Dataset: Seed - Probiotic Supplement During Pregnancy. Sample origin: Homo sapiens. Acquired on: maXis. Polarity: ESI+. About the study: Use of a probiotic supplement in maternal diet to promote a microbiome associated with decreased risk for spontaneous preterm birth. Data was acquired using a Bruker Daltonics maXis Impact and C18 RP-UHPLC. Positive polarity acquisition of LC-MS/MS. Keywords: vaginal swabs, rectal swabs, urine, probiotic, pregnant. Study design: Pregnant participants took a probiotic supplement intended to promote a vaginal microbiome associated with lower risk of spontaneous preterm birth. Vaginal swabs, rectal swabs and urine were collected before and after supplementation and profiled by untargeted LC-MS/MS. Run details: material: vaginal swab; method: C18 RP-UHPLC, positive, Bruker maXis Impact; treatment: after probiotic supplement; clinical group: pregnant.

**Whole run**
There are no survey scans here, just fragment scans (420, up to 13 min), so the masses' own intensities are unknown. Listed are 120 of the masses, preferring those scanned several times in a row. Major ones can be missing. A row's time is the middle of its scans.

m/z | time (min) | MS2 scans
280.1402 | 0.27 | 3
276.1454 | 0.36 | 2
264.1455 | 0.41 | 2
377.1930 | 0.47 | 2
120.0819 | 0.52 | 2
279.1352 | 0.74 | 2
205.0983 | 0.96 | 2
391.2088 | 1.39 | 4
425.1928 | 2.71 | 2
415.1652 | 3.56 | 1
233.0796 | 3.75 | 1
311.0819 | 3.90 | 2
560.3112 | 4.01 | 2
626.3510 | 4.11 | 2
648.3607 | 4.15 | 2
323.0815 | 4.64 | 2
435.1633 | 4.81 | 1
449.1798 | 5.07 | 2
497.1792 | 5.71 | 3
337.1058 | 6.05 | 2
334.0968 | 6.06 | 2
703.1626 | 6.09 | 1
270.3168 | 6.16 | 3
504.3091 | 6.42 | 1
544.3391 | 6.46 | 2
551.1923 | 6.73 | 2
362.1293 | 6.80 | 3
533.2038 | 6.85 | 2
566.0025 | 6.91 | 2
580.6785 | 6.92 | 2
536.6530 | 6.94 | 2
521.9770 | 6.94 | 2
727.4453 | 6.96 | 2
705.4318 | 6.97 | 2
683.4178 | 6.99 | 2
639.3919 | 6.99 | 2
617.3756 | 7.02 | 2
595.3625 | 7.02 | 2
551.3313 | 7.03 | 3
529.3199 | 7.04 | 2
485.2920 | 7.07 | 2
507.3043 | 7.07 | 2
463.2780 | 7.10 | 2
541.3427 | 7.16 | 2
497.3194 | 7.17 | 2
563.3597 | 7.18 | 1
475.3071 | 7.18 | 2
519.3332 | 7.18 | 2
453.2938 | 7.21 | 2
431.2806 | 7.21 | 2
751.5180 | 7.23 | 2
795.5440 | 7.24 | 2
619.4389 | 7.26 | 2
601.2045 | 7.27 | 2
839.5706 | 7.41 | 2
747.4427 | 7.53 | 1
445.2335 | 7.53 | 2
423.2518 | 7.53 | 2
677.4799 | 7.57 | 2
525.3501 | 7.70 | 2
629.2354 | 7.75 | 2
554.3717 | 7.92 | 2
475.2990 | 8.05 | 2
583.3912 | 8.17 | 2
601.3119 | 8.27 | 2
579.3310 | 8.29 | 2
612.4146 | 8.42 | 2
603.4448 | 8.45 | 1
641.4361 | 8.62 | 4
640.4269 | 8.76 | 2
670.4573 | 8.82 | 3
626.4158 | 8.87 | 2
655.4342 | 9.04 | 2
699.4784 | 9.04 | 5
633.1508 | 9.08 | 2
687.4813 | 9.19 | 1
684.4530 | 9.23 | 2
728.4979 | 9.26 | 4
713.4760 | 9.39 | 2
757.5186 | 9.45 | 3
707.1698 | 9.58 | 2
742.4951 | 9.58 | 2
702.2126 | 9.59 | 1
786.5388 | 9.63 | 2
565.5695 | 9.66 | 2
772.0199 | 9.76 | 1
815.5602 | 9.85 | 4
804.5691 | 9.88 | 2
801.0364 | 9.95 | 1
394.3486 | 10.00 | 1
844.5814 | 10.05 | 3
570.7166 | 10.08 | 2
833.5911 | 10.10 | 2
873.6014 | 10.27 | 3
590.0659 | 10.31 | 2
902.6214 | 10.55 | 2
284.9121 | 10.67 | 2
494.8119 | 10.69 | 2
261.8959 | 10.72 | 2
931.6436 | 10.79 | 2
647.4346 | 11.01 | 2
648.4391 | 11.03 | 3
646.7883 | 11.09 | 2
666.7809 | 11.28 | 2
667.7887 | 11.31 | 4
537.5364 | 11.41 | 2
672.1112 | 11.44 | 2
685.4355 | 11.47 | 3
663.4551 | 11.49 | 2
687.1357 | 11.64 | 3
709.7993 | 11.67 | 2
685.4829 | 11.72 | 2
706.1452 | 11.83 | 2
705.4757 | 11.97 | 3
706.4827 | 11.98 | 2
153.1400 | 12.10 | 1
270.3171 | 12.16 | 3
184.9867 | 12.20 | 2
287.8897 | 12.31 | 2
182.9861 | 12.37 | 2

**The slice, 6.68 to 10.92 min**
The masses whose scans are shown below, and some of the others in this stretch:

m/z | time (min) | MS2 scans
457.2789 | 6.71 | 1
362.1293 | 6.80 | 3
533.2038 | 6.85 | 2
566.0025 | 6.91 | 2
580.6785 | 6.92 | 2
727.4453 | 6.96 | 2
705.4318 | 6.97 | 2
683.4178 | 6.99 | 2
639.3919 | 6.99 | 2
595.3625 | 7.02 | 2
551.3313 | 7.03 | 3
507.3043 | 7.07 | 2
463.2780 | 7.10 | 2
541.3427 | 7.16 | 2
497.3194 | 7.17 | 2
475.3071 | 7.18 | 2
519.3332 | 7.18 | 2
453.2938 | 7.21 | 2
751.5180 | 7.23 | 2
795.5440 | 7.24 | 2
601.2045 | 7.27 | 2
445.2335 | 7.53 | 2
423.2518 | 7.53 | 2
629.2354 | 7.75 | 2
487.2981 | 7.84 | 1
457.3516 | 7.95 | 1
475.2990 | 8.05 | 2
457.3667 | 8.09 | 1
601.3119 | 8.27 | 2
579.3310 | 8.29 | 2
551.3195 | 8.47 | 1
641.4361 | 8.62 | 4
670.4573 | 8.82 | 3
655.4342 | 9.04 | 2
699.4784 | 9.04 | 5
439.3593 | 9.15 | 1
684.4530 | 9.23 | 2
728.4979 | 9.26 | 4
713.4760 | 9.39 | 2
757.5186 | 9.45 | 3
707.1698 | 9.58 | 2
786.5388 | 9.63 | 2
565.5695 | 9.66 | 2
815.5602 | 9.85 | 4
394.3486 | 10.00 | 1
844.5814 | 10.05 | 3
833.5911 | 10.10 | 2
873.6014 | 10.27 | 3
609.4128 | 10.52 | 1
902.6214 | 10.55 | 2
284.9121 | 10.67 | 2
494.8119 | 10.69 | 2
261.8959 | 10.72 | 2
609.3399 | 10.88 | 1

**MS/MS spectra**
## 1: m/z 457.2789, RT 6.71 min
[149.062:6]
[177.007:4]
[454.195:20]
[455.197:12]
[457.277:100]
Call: The ion is C22H42NaO8+. A better scan would help confirm this.

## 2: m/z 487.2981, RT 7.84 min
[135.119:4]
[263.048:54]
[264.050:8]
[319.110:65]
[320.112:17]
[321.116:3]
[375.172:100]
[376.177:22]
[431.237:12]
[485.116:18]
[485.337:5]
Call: Tentatively CC(C)(C)c1cc2c(c(C(C)(C)C)c1)OP(=O)(O)Oc1c(cc(C(C)(C)C)cc1C(C)(C)C)C2 (C29H43O4P, [M+H]+). Likely class: Organic phosphoric acids and derivatives.
Peak assignments:
  319.110 C17H20O4P+ (C12H24 lost)
  375.172 C21H28O4P+ (C8H16 lost)
  431.237 C25H36O4P+ (C4H8 lost)
Candidates for C29H43O4P [M+H]+, with the chance of each:
  58% CC(C)(C)c1cc2c(c(C(C)(C)C)c1)OP(=O)(O)Oc1c(cc(C(C)(C)C)cc1C(C)(C)C)C2
  42% not listed

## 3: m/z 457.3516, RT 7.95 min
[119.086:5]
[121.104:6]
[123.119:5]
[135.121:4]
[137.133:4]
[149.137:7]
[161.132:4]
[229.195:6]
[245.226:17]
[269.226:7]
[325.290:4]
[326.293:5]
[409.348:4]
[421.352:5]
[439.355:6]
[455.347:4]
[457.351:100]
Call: Neutral losses: CH4S to 409.348. Low-mass fragments fit 123.119 C9H15+, 121.104 C9H13+. No formula scored well. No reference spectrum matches.

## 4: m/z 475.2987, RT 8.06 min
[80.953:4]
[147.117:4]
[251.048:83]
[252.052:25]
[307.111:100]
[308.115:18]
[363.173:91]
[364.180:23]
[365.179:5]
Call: C28H44O4P+; most likely C28H43O4P as [M+H]+. No structure assigned. Likely class: Organic phosphoric acids and derivatives.
Peak assignments:
  147.117 C11H15+
  251.048 C12H12O4P+
  307.111 C16H20O4P+ (C12H24 lost)
  363.173 C20H28O4P+ (C8H16 lost)

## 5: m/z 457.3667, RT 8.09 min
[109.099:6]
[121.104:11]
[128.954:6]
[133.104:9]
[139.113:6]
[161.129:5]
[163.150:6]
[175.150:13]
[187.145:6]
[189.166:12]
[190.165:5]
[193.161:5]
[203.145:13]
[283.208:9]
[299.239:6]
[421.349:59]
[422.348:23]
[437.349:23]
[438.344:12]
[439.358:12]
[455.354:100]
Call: Best ion formula, uncertain: C30H49O3+. A better scan would help confirm this.

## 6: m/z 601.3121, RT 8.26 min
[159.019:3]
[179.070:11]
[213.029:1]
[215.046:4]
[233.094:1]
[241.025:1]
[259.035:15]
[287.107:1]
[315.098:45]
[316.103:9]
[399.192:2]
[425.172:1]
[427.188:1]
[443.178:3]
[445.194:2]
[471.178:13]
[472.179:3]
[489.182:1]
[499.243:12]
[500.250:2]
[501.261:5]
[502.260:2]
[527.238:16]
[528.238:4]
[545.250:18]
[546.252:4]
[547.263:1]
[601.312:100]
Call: C28H51NaO10P+; most likely C28H51O10P as [M+Na]+. No structure assigned.
Peak assignments:
  159.019 C4H9NaO3P+
  471.178 C20H33NaO9P+ (C8H18O lost)
  499.243 C23H41NaO8P+ (C5H10O2 lost)
  527.238 C24H41NaO9P+ (C4H10O lost)
  545.250 C24H43NaO10P+ (C4H8 lost)
  601.312 precursor

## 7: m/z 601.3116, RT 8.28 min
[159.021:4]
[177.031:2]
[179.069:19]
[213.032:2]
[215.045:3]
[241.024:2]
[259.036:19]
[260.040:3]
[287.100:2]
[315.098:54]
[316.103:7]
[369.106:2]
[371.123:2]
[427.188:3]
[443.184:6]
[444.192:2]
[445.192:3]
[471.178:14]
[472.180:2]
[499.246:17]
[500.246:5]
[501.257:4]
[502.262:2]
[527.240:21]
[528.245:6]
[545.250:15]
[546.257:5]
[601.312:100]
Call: C28H51NaO10P+; most likely C28H51O10P as [M+Na]+. No structure assigned.
Peak assignments:
  179.069 C8H12NaO3+
  215.045 C7H13NaO4P+
  427.188 C19H33NaO7P+ (C9H18O3 lost)
  443.184 C19H33NaO8P+ (C9H18O2 lost)
  471.178 C20H33NaO9P+ (C8H18O lost)
  501.257 C23H43NaO8P+ (C5H8O2 lost)
  527.240 C24H41NaO9P+ (C4H10O lost)
  545.250 C24H43NaO10P+ (C4H8 lost)
  601.312 precursor

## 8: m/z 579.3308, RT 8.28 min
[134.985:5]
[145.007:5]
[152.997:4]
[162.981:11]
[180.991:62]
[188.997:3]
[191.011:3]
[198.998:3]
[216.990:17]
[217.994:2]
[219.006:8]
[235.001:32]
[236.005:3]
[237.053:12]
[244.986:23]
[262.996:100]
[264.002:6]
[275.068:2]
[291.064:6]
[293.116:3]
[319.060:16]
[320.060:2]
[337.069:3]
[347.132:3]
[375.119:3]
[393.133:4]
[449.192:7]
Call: Elutes with scan 6, and together they fit one molecule, C28H51O10P, as [M+Na]+ there and [M+H]+ here. So this ion is probably C28H52O10P+.
Peak assignments:
  134.985 C3H4O4P+
  145.007 C5H6O3P+
  152.997 C3H6O5P+
  162.981 C4H4O5P+
  180.991 C4H6O6P+
  216.990 C7H6O6P+
  219.006 C7H8O6P+
  235.001 C7H8O7P+
  237.053 C8H14O6P+
  244.986 C8H6O7P+
  262.996 C8H8O8P+
  449.192 C20H34O9P+ (C8H18O lost)
Candidates for C28H51O10P [M+H]+, with the chance of each:
  13% CCCCOC(=O)CC(C(=O)OCCCC)P(=O)(OCCCC)C(CC(=O)OCCCC)C(=O)OCCCC (in silico)
  87% not listed

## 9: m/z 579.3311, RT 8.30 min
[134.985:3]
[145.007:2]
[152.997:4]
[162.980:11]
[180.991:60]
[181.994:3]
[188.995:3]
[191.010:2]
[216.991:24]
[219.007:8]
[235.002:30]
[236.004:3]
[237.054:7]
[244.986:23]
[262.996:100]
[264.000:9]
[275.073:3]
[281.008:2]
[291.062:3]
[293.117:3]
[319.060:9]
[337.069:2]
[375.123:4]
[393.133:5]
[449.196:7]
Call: Comes out with scan 6, and together they fit one molecule, C28H51O10P, as [M+Na]+ there and [M+H]+ here. The ion is then C28H52O10P+.
Peak assignments:
  152.997 C3H6O5P+
  162.980 C4H4O5P+
  180.991 C4H6O6P+
  216.991 C7H6O6P+
  219.007 C7H8O6P+
  244.986 C8H6O7P+
  262.996 C8H8O8P+
  393.133 C16H26O9P+ (C12H26O lost)
  449.196 C20H34O9P+ (C8H18O lost)
Candidates for C28H51O10P [M+H]+, with the chance of each:
  13% CCCCOC(=O)CC(C(=O)OCCCC)P(=O)(OCCCC)C(CC(=O)OCCCC)C(=O)OCCCC (in silico)
  87% not listed

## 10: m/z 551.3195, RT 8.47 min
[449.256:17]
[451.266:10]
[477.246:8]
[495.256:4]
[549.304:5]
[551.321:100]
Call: Neutral losses: C4H8 to 495.256. Formula candidates: C28H48NaO9+, score 0.10. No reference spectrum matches.

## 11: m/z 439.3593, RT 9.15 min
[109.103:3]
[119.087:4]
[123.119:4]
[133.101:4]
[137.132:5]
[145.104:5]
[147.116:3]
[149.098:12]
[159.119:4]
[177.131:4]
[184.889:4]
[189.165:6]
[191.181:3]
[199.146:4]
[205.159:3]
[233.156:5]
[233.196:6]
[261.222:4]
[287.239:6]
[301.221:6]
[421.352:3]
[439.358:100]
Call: C30H47O2+; most likely C30H46O2 as [M+H]+. No structure assigned. Likely class: Prenol lipids.
Peak assignments:
  109.103 C8H13+
  119.087 C9H11+
  123.119 C9H15+
  133.101 C10H13+
  137.132 C10H17+
  145.104 C11H13+
  149.098 C10H13O+
  159.119 C12H15+
  189.165 C14H21+
  191.181 C14H23+
  205.159 C14H21O+
  233.156 C15H21O2+
  261.222 C18H29O+ (C12H18O lost)
  287.239 C20H31O+ (C10H16O lost)
  301.221 C20H29O2+ (C10H18 lost)
  421.352 C30H45O+ (H2O lost)
  439.358 precursor
Candidates for C30H46O2 [M+H]+, with the chance of each:
  21% Olean-12-ene-3,11-dione, CC1(C)CCC2(C)CCC3(C)C(=CC(=O)C4C5(C)CCC(=O)C(C)(C)C5CCC43C)C2C1
  9% CC1(CO)CCC2(C)CCC3(C)C(=CC(=O)C4C5(C)CC=CC(C)(C)C5CCC43C)C2C1
  9% CC1CCC2(C)CCC3(C)C(=CC(=O)C4C5(C)CCC(=O)C(C)(C)C5CCC43C)C2C1C
  61% not listed

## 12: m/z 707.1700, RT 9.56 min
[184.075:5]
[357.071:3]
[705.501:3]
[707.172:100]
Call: Likely siloxane background ion. A better scan would help confirm this.

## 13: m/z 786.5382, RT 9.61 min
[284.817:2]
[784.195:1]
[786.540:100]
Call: Best ion formula, uncertain: C42H77NO10P+. A better scan would help confirm this.

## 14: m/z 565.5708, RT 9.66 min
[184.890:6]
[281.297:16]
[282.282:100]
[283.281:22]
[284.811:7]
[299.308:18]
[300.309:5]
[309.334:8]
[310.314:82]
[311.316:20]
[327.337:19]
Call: Likely N-[2-(hexadecanoylamino)ethyl]octadecanamide, CCCCCCCCCCCCCCCCCC(=O)NCCNC(=O)CCCCCCCCCCCCCCC or a close isomer (C36H72N2O2, [M+H]+). Likely class: Fatty Acyls.
Peak assignments:
  281.297 C18H37N2+
  282.282 C18H36NO+
  299.308 C18H39N2O+
  310.314 C20H40NO+
  327.337 C20H43N2O+

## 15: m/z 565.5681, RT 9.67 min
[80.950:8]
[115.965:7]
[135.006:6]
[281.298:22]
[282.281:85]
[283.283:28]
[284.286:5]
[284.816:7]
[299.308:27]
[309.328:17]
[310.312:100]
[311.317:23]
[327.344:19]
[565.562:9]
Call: Likely N-[2-(hexadecanoylamino)ethyl]octadecanamide, CCCCCCCCCCCCCCCCCC(=O)NCCNC(=O)CCCCCCCCCCCCCCC or a close isomer (C36H72N2O2, [M+H]+). Likely class: Fatty Acyls.
Peak assignments:
  281.298 C18H37N2+
  282.281 C18H36NO+
  299.308 C18H39N2O+
  309.328 C20H41N2+
  310.312 C20H40NO+

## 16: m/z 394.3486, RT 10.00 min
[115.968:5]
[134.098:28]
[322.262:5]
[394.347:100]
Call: Tentatively DODPA, CC(C)(C)CC(C)(C)c1ccc(Nc2ccc(C(C)(C)CC(C)(C)C)cc2)cc1 (C28H43N, [M+H]+). Likely class: Benzene and substituted derivatives.
Peak assignments:
  134.098 C9H12N+
  394.347 precursor
Candidates for C28H43N [M+H]+, with the chance of each:
  67% DODPA, CC(C)(C)CC(C)(C)c1ccc(Nc2ccc(C(C)(C)CC(C)(C)C)cc2)cc1
  6% CCC(C)CC(C)(C)c1ccc(Nc2ccc(C(C)(C)CC(C)(C)C)cc2)cc1
  4% CC(C)CCC(C)(C)c1ccc(Nc2ccc(C(C)(C)CC(C)(C)C)cc2)cc1
  23% not listed

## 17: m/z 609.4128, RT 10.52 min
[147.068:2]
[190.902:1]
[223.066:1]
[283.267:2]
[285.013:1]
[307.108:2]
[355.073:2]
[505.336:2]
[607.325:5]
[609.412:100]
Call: Likely siloxane background ion. A better scan would help confirm this.

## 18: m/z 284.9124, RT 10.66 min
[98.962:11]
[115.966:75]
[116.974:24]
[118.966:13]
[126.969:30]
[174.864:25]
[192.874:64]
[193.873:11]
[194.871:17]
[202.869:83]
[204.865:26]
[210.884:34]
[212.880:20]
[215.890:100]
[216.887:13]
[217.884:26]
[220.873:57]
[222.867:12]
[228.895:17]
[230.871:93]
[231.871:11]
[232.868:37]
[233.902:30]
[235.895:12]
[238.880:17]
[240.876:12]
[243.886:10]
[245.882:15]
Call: Likely inorganic or metal-containing ion.

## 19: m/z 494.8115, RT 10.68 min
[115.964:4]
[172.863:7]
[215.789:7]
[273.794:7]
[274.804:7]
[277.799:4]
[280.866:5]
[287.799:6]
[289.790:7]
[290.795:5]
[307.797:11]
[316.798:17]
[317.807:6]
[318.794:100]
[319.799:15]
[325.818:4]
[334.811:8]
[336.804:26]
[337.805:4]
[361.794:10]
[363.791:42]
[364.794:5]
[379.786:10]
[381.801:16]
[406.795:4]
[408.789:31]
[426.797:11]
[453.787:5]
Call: Likely inorganic or metal-containing ion.

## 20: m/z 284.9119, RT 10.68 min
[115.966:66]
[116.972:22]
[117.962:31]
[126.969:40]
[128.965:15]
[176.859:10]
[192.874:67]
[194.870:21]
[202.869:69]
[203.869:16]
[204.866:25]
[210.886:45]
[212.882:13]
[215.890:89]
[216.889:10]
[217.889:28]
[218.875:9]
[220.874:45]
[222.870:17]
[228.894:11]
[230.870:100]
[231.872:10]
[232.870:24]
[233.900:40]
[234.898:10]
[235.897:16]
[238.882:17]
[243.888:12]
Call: Likely inorganic or metal-containing ion.

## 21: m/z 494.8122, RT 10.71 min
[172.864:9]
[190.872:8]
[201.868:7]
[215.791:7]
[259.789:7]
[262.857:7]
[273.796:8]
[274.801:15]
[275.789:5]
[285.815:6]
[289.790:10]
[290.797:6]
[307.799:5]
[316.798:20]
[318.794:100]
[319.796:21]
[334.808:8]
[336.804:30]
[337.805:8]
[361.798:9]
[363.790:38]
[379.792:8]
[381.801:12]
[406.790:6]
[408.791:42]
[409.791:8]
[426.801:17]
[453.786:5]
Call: Likely inorganic or metal-containing ion.

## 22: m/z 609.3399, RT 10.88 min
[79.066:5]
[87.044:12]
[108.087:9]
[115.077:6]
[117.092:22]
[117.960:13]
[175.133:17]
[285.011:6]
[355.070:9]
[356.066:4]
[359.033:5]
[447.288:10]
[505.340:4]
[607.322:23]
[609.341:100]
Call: Neutral losses: C6H10O5 to 447.288. Low-mass fragments fit 87.044 C4H7O2+. No formula scored well. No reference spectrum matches.

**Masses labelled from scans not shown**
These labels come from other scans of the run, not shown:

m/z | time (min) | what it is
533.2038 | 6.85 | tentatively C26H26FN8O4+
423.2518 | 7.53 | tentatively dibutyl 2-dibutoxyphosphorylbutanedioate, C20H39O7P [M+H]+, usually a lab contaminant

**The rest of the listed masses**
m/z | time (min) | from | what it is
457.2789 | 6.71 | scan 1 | probably C22H42NaO8+
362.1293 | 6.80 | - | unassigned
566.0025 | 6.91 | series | probably an ethoxylated polymer, one of a series 44.026 Da apart in neutral mass
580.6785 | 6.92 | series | probably an ethoxylated polymer, one of a series 44.026 Da apart in neutral mass
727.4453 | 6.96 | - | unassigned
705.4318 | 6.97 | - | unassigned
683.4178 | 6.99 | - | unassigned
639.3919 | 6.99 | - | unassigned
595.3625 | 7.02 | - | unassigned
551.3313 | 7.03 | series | probably an ethoxylated polymer, one of a series 44.026 Da apart in neutral mass
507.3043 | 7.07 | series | probably an ethoxylated polymer, one of a series 44.026 Da apart in neutral mass
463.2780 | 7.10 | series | probably an ethoxylated polymer, one of a series 44.026 Da apart in neutral mass
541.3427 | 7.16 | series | probably an ethoxylated polymer, one of a series 44.026 Da apart in neutral mass
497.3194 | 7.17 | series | probably an ethoxylated polymer, one of a series 44.026 Da apart in neutral mass
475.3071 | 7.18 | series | probably an ethoxylated polymer, one of a series 44.026 Da apart in neutral mass
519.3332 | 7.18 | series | probably an ethoxylated polymer, one of a series 44.026 Da apart in neutral mass
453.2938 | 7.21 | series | probably an ethoxylated polymer, one of a series 44.026 Da apart in neutral mass
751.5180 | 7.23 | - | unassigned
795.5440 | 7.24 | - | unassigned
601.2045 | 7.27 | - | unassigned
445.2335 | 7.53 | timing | probably [M+Na]+ of the molecule that gives 423.2518 (tentatively dibutyl 2-dibutoxyphosphorylbutanedioate), usually a lab contaminant
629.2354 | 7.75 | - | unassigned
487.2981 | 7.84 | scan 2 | tentatively CC(C)(C)c1cc2c(c(C(C)(C)C)c1)OP(=O)(O)Oc1c(cc(C(C)(C)C)cc1C(C)(C)C)C2, C29H43O4P [M+H]+, usually a lab contaminant
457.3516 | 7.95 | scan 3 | unassigned
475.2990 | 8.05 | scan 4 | probably C28H43O4P [M+H]+
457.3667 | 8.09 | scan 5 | tentatively C30H49O3+
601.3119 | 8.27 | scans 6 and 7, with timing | probably [M+Na]+ of the molecule that gives 579.3310 (C28H51O10P)
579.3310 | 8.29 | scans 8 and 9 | probably C28H51O10P [M+H]+
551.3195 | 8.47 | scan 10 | unassigned
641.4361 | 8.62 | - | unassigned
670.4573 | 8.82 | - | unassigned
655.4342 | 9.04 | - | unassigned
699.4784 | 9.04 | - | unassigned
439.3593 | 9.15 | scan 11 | probably C30H46O2 [M+H]+
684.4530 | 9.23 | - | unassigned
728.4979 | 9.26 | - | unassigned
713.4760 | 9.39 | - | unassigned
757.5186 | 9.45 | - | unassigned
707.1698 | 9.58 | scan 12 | probably a siloxane background ion
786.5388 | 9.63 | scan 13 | tentatively C42H77NO10P+
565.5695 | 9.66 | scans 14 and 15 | likely N-[2-(hexadecanoylamino)ethyl]octadecanamide or an isomer, C36H72N2O2 [M+H]+, usually a lab contaminant
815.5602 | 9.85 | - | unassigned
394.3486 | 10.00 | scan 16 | tentatively DODPA, C28H43N [M+H]+, usually a lab contaminant
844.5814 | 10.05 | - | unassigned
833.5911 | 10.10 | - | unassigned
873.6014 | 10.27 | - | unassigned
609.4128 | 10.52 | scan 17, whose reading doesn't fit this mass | unassigned
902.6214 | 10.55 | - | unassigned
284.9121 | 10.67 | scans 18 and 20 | probably an inorganic or metal-containing ion
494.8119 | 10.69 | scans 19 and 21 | probably an inorganic or metal-containing ion
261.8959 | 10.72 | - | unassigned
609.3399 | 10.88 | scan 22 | unassigned

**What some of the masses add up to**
- At 7.53 min, 2 masses probably come from one molecule, tentatively dibutyl 2-dibutoxyphosphorylbutanedioate (C20H39O7P), usually a lab contaminant: 423.2518 [M+H]+ and 445.2335 [M+Na]+.
- At 8.29 min, 2 masses probably come from one molecule, C28H51O10P: 579.3310 [M+H]+ and 601.3119 [M+Na]+.